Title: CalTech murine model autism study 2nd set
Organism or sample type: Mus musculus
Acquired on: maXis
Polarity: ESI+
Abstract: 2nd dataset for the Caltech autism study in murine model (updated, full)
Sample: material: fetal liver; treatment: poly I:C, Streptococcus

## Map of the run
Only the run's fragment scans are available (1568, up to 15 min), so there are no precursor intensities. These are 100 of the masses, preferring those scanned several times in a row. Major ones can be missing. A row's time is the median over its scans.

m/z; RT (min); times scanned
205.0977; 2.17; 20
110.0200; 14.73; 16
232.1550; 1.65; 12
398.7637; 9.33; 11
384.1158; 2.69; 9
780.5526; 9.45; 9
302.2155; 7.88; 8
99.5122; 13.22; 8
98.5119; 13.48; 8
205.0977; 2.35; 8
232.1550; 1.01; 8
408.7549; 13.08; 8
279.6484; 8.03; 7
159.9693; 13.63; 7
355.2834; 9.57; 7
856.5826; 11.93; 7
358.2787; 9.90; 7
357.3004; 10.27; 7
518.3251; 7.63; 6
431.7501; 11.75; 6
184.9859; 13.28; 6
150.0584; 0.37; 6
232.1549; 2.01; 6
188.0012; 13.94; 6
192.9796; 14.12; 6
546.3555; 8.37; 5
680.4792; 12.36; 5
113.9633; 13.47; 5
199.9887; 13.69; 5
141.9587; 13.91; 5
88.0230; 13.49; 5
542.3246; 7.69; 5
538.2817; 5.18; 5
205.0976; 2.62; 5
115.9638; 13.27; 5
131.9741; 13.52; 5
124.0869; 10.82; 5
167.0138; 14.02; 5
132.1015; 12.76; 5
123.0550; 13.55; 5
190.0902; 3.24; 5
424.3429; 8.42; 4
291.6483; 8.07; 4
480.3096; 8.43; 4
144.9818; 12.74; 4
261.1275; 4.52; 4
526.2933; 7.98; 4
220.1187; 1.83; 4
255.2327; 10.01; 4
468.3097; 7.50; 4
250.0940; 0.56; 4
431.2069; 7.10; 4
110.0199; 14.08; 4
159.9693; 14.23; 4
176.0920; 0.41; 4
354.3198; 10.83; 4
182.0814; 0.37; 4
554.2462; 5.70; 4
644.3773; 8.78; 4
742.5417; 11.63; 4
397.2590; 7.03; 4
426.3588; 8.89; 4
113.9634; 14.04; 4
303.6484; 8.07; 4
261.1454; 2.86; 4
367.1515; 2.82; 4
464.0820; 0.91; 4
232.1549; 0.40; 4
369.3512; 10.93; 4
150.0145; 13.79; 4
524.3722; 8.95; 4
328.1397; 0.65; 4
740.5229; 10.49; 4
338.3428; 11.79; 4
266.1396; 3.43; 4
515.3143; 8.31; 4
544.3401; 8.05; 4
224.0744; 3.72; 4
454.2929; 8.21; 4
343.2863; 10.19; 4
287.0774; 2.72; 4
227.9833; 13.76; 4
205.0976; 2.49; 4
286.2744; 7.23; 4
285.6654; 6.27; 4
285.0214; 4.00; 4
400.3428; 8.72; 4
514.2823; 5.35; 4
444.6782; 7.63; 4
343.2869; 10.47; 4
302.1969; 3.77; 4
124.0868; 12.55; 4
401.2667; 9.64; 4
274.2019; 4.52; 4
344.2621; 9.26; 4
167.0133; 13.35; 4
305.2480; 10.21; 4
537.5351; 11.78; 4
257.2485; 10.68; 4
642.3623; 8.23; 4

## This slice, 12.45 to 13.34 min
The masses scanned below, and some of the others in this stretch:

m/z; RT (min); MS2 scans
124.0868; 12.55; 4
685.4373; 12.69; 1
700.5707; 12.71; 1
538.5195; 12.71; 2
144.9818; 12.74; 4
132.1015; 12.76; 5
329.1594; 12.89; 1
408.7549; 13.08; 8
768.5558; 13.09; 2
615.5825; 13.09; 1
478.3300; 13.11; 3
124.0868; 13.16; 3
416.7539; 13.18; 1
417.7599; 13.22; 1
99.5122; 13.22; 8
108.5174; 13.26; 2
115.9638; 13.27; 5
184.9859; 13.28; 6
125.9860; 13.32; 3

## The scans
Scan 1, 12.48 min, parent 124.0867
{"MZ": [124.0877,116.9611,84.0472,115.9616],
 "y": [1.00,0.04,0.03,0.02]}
Best ion formula, uncertain: C6H10N3+.

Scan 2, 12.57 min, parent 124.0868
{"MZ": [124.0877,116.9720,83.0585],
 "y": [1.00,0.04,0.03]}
Best ion formula, uncertain: C6H10N3+. This scan alone may not settle the call.

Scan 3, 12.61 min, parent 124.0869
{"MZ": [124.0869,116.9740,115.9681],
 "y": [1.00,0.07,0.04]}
Best ion formula, uncertain: C6H10N3+. This scan alone may not settle the call.

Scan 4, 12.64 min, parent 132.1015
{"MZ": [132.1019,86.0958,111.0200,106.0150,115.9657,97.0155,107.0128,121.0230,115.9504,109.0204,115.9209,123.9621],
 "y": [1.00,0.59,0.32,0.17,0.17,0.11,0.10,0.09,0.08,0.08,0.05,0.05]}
C6H14NO2+; most likely C6H13NO2 as [M+H]+. No structure assigned.

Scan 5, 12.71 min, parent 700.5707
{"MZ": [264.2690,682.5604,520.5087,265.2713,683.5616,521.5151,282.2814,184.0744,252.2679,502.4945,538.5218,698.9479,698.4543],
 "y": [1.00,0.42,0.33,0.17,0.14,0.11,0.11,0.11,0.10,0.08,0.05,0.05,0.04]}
Fragments are those of a hexosylceramide. Mass fits HexCer 18:1;O2/16:0, C40H77NO8, as [M+H]+.
Peak assignments: m/z 252.2679 C17H34N+; m/z 264.2690 C18H34N+; m/z 520.5087 C34H66NO2+ (C6H12O6 lost); m/z 538.5218 C34H68NO3+ (C6H10O5 lost); m/z 682.5604 C40H76NO7+ (H2O lost)

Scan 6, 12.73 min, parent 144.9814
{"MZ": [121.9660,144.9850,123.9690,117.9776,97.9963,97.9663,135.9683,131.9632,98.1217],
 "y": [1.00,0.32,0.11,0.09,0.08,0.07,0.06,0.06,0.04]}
Best ion formula, uncertain: C2H7ClO3P+. This scan alone may not settle the call. Much of the strong signal is not assigned to this ion.

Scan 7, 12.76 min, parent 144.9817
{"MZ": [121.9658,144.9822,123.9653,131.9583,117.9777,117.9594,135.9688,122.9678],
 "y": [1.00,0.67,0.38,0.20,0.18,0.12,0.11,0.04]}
Reads as inorganic or metal-containing ion.

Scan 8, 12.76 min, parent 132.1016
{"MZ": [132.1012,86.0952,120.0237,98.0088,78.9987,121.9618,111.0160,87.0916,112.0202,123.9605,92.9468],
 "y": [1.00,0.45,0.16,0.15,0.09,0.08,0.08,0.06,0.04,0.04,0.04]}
Ion formula C6H14NO2+; adduct and structure open.

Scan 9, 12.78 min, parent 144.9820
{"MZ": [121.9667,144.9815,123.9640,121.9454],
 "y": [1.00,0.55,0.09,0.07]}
Best ion formula, uncertain: C2H7ClO3P+. This scan alone may not settle the call. Much of the strong signal is not assigned to this ion.

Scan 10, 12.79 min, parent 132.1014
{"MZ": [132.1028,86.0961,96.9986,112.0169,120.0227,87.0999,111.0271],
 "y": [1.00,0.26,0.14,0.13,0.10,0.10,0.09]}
C6H14NO2+; most likely C6H13NO2 as [M+H]+. No structure assigned.

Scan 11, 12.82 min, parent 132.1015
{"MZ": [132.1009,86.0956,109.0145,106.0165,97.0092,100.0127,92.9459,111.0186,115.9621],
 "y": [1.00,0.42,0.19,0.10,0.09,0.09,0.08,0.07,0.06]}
Ion formula C6H14NO2+; adduct and structure open. This scan alone may not settle the call.

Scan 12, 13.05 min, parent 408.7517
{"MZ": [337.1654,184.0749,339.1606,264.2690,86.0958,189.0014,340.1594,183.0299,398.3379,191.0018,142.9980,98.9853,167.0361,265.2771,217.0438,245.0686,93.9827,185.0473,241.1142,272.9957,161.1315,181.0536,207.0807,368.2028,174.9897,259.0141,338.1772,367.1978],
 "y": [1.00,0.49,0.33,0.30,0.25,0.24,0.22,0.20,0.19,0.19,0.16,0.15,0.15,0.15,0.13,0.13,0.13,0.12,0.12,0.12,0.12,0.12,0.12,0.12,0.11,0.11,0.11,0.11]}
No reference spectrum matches. No confident formula. Fragments with one fitting formula: 142.9980 C5H3O5+, 86.0958 C5H12N+.

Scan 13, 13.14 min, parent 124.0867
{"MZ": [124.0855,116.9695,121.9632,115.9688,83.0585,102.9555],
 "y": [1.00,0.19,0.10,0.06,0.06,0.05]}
Best ion formula, uncertain: C6H10N3+. This scan alone may not settle the call.

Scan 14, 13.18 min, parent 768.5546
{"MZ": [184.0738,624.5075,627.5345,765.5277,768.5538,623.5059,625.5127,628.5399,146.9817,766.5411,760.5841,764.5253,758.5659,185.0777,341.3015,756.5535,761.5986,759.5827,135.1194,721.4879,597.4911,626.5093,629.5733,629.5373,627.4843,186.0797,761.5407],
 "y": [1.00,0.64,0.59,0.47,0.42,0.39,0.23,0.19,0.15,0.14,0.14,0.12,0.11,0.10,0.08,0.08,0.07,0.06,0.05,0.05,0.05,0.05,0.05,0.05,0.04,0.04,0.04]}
Ion formula C43H79NO8P+; adduct and structure open. Likely class: Glycerophospholipids.
Peak assignments: m/z 184.0738 C5H15NO4P+; m/z 627.5345 C41H71O4+ (C2H8NO4P lost); m/z 768.5538 C43H79NO8P+ (precursor)

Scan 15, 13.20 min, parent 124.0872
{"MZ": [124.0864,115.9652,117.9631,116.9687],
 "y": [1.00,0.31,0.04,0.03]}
Best ion formula, uncertain: C6H10N3+.

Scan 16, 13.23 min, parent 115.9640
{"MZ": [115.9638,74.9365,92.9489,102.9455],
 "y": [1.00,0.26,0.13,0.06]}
Reads as inorganic or metal-containing ion.

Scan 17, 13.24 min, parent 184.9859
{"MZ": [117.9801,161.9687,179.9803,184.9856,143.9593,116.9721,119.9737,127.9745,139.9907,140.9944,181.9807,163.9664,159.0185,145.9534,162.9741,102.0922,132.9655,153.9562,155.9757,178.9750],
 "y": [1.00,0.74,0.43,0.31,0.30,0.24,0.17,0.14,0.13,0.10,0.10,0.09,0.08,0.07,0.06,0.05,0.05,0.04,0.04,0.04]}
Reads as inorganic or metal-containing ion.

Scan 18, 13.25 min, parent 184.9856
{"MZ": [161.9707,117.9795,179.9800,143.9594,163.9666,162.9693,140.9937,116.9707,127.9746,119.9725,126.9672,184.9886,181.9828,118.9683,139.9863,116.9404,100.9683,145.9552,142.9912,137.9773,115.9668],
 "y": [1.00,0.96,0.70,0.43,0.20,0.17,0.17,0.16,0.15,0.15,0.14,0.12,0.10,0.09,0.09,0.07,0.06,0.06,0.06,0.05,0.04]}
Reads as inorganic or metal-containing ion.

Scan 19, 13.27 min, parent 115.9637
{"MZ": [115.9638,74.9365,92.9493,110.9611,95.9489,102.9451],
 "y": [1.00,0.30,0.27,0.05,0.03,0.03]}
Reads as inorganic or metal-containing ion.

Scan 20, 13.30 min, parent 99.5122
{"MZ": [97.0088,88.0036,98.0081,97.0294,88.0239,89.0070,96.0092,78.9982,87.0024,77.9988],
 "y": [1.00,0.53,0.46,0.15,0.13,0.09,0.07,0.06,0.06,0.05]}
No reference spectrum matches. No confident formula.

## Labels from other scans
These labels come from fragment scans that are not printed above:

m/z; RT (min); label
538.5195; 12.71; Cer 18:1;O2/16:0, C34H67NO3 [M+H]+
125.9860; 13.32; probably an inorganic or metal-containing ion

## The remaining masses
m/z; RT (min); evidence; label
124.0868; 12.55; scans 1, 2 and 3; tentatively C6H10N3+
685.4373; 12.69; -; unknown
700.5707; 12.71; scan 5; HexCer 18:1;O2/16:0, C40H77NO8 [M+H]+
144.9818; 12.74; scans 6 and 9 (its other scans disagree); tentatively C2H7ClO3P+ (the spectrum may be mixed)
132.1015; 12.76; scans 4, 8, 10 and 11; probably C6H13NO2 [M+H]+
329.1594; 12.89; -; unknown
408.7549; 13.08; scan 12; unknown
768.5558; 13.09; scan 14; C43H79NO8P+
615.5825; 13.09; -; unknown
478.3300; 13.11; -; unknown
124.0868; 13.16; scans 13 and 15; tentatively C6H10N3+
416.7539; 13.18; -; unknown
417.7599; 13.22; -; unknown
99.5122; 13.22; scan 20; unknown
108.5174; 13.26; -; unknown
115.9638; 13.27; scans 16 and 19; probably an inorganic or metal-containing ion
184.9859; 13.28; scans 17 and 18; probably an inorganic or metal-containing ion